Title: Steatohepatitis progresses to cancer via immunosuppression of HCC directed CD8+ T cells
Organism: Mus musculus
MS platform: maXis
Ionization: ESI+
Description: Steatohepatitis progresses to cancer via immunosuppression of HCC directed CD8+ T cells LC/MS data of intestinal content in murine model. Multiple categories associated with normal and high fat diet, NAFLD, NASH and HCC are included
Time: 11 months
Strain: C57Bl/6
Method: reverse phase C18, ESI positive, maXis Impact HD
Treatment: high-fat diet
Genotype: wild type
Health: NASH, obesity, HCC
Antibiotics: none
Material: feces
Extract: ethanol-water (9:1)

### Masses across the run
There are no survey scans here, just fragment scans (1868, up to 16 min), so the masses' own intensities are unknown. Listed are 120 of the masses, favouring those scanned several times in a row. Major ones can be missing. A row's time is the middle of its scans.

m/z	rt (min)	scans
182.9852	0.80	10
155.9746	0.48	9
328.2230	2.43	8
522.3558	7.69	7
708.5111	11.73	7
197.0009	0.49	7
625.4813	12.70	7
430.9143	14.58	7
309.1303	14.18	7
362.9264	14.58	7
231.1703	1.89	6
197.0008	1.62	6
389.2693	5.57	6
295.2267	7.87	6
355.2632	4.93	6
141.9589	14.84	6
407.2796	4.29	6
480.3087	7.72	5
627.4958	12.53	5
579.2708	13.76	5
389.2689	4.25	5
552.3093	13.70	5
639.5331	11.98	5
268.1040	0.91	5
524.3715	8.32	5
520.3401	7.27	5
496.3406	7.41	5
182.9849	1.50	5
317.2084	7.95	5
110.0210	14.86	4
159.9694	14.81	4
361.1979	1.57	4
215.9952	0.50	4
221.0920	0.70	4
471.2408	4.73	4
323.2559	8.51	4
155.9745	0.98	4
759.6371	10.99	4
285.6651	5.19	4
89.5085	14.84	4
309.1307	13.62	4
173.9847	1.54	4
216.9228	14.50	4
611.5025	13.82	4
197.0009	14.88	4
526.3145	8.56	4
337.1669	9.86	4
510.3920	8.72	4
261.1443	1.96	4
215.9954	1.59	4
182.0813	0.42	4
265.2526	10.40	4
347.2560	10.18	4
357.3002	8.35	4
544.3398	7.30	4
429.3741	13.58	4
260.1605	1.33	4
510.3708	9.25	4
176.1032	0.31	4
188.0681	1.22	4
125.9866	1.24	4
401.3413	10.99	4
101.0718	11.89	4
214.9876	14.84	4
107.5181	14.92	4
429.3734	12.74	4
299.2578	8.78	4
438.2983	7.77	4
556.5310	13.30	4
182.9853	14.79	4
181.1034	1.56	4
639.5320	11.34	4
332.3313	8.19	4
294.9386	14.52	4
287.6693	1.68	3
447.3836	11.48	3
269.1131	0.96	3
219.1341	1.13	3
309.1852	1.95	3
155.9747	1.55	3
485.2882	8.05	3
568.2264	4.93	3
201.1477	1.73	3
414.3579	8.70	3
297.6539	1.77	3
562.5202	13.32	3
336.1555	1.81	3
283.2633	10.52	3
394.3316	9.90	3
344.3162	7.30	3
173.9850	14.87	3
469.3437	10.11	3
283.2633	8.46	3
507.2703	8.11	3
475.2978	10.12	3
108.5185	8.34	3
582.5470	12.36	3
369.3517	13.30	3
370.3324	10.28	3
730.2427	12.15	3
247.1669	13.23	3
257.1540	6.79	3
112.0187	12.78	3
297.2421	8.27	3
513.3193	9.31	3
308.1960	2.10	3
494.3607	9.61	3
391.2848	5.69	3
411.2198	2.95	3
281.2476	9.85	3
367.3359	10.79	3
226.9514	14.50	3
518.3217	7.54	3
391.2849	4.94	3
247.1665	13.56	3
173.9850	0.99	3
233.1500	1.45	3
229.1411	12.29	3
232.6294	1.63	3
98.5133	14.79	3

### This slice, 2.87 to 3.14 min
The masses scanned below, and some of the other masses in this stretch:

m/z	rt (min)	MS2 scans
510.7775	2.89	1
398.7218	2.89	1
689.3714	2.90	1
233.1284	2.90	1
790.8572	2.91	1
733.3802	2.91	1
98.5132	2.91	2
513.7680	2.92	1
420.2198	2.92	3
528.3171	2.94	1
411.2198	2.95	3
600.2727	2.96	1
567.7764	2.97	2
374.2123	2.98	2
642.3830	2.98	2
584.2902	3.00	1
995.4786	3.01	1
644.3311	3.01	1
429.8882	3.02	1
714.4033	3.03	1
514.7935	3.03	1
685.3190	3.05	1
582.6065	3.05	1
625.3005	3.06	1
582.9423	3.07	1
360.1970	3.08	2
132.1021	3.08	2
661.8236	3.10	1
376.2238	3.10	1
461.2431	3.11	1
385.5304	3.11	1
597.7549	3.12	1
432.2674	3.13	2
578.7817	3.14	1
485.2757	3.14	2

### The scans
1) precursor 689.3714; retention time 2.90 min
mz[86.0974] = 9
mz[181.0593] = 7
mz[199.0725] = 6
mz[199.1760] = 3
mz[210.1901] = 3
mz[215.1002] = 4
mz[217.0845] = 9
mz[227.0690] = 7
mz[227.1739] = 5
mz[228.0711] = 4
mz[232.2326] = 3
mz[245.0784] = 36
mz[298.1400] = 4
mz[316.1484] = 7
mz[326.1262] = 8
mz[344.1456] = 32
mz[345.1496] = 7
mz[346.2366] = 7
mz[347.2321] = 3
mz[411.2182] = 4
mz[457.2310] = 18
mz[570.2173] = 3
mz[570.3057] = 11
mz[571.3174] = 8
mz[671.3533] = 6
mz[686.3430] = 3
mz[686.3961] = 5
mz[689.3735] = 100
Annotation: Tentative composition C30H53N6O12+.
Peak assignments:
- m/z 689.3735 C30H53N6O12+ precursor
- m/z 326.1262 C16H16N5O3+
- m/z 298.1400 C13H20N3O5+
- m/z 227.0690 C10H7N6O+
- m/z 217.0845 C9H9N6O+
- m/z 215.1002 C4H15N4O6+
- m/z 86.0974 C5H12N+
Ranked candidates for C30H52N6O12 [M+H]+:
- CCC(C)C(NC(=O)C(N)CC(C)C)C(=O)NC(CCC(=O)O)C(=O)NC(CO)C(=O)NC(CC(=O)O)C(=O)NC(CC(C)C)C(=O)O 0.21
- CCC(C)C(N)C(=O)NC(CC(=O)O)C(=O)NC(CC(=O)O)C(=O)NC(C(=O)NC(CC(C)C)C(=O)NC(C(=O)O)C(C)O)C(C)CC (in silico) 0.03
- not listed 0.76

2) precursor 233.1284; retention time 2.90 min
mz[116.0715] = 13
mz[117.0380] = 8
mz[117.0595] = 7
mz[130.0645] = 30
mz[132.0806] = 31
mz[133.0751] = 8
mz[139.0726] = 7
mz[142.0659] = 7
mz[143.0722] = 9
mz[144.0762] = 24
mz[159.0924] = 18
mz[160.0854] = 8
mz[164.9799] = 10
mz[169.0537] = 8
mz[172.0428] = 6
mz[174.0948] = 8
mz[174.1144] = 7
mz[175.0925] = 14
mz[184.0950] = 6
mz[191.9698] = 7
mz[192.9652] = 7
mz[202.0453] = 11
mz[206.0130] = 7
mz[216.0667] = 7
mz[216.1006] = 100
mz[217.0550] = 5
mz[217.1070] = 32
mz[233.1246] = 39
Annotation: Ion formula C13H17N2O2+; adduct and structure open. This scan alone may not settle the call.

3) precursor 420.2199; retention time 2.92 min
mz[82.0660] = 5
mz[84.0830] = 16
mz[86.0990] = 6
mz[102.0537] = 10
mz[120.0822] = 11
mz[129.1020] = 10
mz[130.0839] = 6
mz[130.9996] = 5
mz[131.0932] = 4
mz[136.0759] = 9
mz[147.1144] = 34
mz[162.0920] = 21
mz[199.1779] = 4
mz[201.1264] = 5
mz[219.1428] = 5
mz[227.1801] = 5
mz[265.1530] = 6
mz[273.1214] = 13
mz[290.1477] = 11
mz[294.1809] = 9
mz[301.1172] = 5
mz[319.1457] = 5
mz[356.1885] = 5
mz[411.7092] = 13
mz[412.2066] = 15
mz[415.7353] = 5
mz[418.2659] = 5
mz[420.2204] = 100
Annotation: Fragments with one fitting formula: 136.0759 C8H10NO+, 82.0660 C5H8N+. Commonly read as 136.0759 (tyrosine immonium), though other structures fit.

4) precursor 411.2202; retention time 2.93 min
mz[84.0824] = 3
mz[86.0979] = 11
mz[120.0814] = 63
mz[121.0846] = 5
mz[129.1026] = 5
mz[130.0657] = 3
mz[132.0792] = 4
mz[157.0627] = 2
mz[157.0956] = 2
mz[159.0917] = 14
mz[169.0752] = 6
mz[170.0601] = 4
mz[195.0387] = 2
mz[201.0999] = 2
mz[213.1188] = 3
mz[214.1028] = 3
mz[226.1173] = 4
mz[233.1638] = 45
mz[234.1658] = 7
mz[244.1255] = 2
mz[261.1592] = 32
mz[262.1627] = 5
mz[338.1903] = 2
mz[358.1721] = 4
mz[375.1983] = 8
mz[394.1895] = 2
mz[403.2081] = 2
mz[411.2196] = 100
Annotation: Fragments with one fitting formula: 159.0917 C10H11N2+, 129.1026 C6H13N2O+, 120.0814 C8H10N+. Commonly read as 159.0917 (tryptophan immonium), 120.0814 (phenylalanine immonium), though other structures fit.

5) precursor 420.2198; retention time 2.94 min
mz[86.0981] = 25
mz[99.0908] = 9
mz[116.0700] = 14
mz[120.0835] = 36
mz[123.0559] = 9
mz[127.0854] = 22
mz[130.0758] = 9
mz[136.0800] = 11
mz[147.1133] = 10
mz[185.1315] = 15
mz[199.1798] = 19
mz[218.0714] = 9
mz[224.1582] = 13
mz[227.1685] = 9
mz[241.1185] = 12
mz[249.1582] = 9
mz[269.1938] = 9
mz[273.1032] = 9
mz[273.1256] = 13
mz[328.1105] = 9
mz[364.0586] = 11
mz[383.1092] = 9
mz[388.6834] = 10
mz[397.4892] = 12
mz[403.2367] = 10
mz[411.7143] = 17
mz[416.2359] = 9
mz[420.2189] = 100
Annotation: Fragments with one fitting formula: 147.1133 C6H15N2O2+, 123.0559 C6H7N2O+.

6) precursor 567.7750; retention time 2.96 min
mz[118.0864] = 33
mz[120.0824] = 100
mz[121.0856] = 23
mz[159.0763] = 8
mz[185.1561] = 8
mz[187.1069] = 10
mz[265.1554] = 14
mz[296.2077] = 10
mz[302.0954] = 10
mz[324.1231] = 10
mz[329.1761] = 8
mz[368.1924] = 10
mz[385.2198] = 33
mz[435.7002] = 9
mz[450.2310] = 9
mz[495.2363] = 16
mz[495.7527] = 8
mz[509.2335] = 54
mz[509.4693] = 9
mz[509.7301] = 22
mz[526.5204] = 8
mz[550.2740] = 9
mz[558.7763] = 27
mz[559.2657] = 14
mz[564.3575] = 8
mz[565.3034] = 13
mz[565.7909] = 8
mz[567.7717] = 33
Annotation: Fragments with one fitting formula: 159.0763 C6H11N2O3+, 118.0864 C5H12NO2+.

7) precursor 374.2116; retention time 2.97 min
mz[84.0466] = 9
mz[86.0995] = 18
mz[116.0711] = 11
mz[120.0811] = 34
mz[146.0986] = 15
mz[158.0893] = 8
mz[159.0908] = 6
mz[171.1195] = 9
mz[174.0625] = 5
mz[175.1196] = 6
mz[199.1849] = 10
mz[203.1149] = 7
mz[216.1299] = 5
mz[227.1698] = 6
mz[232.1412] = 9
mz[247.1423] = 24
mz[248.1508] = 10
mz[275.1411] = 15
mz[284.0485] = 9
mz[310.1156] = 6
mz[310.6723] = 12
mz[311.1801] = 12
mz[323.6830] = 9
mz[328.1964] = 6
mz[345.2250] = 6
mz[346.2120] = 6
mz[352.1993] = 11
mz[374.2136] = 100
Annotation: Fragments with one fitting formula: 120.0811 C8H10N+, 116.0711 C5H10NO2+. Commonly read as 120.0811 (phenylalanine immonium), though other structures fit.

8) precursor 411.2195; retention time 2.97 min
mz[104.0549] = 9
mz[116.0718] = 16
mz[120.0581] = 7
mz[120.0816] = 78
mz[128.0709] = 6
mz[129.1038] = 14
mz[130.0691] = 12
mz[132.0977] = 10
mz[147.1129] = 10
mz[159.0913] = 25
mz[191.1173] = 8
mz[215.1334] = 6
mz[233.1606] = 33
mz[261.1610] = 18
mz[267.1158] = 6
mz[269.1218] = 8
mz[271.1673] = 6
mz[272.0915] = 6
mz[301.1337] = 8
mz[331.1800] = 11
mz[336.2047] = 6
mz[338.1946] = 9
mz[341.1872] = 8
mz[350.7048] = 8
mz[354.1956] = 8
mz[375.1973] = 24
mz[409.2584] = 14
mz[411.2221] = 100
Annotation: Tentative composition C23H28FN4O2+.
Peak assignments:
- m/z 411.2221 C23H28FN4O2+ precursor
- m/z 301.1337 C20H17N2O+
- m/z 261.1610 C15H21N2O2+
- m/z 159.0913 C10H11N2+
- m/z 147.1129 C6H15N2O2+
- m/z 128.0709 C6H10NO2+
- m/z 120.0581 C3H7FN3O+
- m/z 116.0718 C5H10NO2+
Ranked candidates for C23H27FN4O2 [M+H]+:
- Risperidone, Cc1nc2n(c(=O)c1CCN1CCC(c3noc4cc(F)ccc34)CC1)CCCC2 0.36
- not listed 0.64

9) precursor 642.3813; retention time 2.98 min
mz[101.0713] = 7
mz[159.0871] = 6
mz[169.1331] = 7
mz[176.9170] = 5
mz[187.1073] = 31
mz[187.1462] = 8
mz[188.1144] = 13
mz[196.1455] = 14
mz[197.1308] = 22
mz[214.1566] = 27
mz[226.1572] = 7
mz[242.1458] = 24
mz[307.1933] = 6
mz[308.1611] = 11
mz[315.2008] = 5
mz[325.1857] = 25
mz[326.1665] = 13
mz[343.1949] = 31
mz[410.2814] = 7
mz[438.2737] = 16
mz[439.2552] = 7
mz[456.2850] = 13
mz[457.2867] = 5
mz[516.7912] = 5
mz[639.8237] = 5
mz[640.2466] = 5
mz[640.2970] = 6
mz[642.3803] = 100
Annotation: C29H52N7O9+; most likely C29H51N7O9 as [M+H]+. No structure assigned. This scan alone may not settle the call.
Peak assignments:
- m/z 642.3803 C29H52N7O9+ precursor
- m/z 343.1949 C10H27N6O7+
- m/z 326.1665 C22H20N3+
- m/z 315.2008 C9H27N6O6+
- m/z 308.1611 C15H22N3O4+
- m/z 307.1933 C19H23N4+
- m/z 242.1458 C6H20N5O5+
- m/z 214.1566 C10H20N3O2+
- m/z 196.1455 C10H18N3O+
- m/z 188.1144 C6H14N5O2+
- m/z 101.0713 C4H9N2O+

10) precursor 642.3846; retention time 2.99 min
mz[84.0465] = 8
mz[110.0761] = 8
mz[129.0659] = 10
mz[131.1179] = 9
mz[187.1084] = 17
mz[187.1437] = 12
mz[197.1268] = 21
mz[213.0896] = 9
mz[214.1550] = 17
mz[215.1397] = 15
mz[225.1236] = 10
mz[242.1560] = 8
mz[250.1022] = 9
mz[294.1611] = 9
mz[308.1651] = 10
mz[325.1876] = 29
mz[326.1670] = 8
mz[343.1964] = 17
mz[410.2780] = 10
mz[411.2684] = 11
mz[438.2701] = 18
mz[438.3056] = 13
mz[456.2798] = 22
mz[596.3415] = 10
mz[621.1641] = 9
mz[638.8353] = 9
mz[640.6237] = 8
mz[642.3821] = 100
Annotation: Tentative composition C29H52N7O9+. This scan alone may not settle the call.
Peak assignments:
- m/z 642.3821 C29H52N7O9+ precursor
- m/z 596.3415 C27H46N7O8+ (loss of C2H6O)
- m/z 456.2798 C16H38N7O8+
- m/z 438.3056 C17H40N7O6+
- m/z 410.2780 C20H36N5O4+
- m/z 343.1964 C14H31O9+
- m/z 308.1651 C20H22NO2+
- m/z 294.1611 C18H20N3O+
- m/z 225.1236 C11H17N2O3+
- m/z 215.1397 C10H19N2O3+
- m/z 214.1550 C10H20N3O2+
- m/z 213.0896 C10H9N6+
- m/z 197.1268 C8H15N5O+•
- m/z 187.1084 C8H15N2O3+
- m/z 131.1179 C6H15N2O+
- m/z 129.0659 C5H9N2O2+

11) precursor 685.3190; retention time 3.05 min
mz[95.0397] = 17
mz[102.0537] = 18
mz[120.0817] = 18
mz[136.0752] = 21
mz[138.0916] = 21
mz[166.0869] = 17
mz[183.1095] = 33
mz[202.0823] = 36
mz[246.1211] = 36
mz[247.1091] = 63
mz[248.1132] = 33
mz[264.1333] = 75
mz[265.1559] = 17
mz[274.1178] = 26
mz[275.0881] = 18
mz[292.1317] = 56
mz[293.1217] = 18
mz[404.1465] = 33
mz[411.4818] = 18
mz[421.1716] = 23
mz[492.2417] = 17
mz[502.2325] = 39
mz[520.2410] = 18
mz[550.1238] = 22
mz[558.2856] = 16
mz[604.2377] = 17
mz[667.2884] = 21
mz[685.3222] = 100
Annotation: Tentative composition C33H45N6O10+.
Peak assignments:
- m/z 685.3222 C33H45N6O10+ precursor
- m/z 667.2884 C33H41N5O10+•
- m/z 520.2410 C24H34N5O8+
- m/z 421.1716 C19H25N4O7+
- m/z 404.1465 C19H22N3O7+
- m/z 293.1217 C8H17N6O6+
- m/z 275.0881 C10H15N2O7+
- m/z 265.1559 C14H21N2O3+
- m/z 248.1132 C10H18NO6+
- m/z 247.1091 C13H15N2O3+
- m/z 246.1211 C8H16N5O4+
- m/z 202.0823 C7H12N3O4+
- m/z 183.1095 C4H15N4O4+
- m/z 166.0869 C9H12NO2+
- m/z 138.0916 C8H12NO+
- m/z 120.0817 C8H10N+
Ranked candidates for C33H44N6O10 [M+H]+:
- CC(C)CC(NC(=O)C(Cc1ccccc1)NC(=O)CNC(=O)C(C)NC(=O)C(N)Cc1ccc(O)cc1)C(=O)NC(CC(=O)O)C(=O)O 0.09
- CC(C)C(NC(=O)C(CCC(=O)O)NC(=O)C(N)Cc1ccccc1)C(=O)NC(Cc1ccc(O)cc1)C(=O)NC(CCC(N)=O)C(=O)O 0.07
- CC(NC(=O)C(C)NC(=O)C(Cc1ccc(O)cc1)NC(=O)C(N)CC(=O)O)C(=O)NC(Cc1ccccc1)C(=O)NC(C(=O)O)C(C)C 0.06
- CCC(C)C(NC(=O)C(Cc1ccccc1)NC(=O)CNC(=O)C(C)NC(=O)C(N)Cc1ccc(O)cc1)C(=O)NC(CC(=O)O)C(=O)O 0.05
- not listed 0.73

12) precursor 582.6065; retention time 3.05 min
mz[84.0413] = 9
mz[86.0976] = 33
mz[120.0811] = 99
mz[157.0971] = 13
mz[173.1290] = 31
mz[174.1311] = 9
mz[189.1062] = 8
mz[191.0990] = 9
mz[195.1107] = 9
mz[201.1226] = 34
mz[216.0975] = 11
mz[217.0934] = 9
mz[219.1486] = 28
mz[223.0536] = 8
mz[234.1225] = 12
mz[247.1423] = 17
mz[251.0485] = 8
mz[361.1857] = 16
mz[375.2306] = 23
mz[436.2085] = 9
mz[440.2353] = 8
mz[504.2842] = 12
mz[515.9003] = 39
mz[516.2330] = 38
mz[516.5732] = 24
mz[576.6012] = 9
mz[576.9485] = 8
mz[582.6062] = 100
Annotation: Fragments with one fitting formula: 173.1290 C8H17N2O2+, 120.0811 C8H10N+. Commonly read as 120.0811 (phenylalanine immonium), though other structures fit.

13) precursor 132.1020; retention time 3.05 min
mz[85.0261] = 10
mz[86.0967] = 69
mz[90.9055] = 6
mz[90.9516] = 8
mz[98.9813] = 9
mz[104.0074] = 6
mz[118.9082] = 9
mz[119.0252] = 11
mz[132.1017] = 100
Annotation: C6H14NO2+; most likely C6H13NO2 as [M+H]+. No structure assigned. Likely class: Carboxylic acids and derivatives.
Peak assignments:
- m/z 132.1017 C6H14NO2+ precursor
- m/z 86.0967 C5H12N+ (loss of CH2O2)
Ranked candidates for C6H13NO2 [M+H]+:
- Isoleucine, CCC(C)C(N)C(=O)O 0.16
- Leucine, CC(C)CC(N)C(=O)O 0.05
- not listed 0.79

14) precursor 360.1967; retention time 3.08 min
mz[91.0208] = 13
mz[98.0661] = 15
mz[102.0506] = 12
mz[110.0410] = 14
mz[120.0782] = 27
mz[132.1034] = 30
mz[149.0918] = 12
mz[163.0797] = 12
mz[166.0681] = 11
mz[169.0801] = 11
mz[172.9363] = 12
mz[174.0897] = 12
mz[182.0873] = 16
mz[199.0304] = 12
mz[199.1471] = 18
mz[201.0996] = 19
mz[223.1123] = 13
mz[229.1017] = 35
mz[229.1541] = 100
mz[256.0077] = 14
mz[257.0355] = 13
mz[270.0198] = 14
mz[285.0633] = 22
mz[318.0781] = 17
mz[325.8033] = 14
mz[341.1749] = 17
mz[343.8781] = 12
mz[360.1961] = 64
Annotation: Tentative composition C16H30N3O4S+. This scan alone may not settle the call.

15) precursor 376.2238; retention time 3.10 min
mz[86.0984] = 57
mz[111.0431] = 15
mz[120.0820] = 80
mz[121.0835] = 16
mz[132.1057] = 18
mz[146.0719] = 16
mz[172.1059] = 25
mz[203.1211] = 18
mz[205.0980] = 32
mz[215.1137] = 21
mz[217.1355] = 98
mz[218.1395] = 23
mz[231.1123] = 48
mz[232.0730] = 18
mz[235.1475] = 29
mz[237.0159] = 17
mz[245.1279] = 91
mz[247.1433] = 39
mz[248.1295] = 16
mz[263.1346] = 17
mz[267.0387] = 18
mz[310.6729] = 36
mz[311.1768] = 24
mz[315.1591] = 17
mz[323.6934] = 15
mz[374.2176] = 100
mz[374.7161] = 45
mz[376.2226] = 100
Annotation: Tentative composition C20H30N3O4+.

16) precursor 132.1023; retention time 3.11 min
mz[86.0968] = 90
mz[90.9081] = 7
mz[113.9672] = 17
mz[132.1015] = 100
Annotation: C6H14NO2+; most likely C6H13NO2 as [M+H]+. No structure assigned.
Peak assignments:
- m/z 132.1015 C6H14NO2+ precursor
- m/z 86.0968 C5H12N+ (loss of CH2O2)
Ranked candidates for C6H13NO2 [M+H]+:
- Isoleucine, CCC(C)C(N)C(=O)O 0.27
- Leucine, CC(C)CC(N)C(=O)O 0.03
- not listed 0.70

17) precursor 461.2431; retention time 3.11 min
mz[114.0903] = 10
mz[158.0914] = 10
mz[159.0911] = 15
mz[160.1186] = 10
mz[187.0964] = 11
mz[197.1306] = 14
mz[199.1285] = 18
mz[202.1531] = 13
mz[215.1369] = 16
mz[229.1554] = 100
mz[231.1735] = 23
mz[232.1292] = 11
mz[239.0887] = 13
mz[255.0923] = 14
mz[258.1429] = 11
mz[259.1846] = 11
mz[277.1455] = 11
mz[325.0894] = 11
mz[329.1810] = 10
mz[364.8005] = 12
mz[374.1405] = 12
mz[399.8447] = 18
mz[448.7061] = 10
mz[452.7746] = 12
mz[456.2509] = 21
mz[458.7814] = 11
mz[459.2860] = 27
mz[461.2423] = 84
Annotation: Ion formula C20H37N4O6S+; adduct and structure open. This scan alone may not settle the call.

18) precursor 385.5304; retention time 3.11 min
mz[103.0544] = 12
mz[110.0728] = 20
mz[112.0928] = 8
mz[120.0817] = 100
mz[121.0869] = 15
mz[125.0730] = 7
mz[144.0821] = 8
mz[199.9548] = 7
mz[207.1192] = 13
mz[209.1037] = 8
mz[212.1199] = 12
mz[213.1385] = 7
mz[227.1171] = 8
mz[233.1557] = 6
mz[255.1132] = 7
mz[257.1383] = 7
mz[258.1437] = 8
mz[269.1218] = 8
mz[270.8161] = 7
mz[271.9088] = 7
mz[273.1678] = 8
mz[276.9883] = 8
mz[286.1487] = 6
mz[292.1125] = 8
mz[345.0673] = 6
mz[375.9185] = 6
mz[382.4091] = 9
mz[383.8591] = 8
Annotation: Fragments with one fitting formula: 120.0817 C8H10N+, 103.0544 C8H7+. Commonly read as 120.0817 (phenylalanine immonium), though other structures fit.

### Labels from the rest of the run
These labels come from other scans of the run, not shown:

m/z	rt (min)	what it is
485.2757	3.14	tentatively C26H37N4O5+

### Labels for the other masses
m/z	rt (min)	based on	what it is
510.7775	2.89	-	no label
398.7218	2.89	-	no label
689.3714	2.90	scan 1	tentatively C30H53N6O12+
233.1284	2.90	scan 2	probably C13H17N2O2+
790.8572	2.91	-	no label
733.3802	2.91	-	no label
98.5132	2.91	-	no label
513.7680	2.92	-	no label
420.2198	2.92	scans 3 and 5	no label
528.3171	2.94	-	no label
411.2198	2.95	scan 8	tentatively C23H28FN4O2+
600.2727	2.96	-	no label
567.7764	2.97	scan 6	no label
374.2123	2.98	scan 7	no label
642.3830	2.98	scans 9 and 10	probably C29H51N7O9 [M+H]+
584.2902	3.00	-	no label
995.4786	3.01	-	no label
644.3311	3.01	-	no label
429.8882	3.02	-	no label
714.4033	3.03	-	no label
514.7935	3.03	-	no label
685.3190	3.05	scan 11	tentatively C33H45N6O10+
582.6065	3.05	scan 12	no label
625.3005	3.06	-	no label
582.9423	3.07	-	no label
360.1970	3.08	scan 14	tentatively C16H30N3O4S+
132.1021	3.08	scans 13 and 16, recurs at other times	probably C6H13NO2 [M+H]+ (perhaps background, or a peak's tail)
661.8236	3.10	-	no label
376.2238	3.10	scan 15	tentatively C20H30N3O4+
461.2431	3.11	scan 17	probably C20H37N4O6S+
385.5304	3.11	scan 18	no label
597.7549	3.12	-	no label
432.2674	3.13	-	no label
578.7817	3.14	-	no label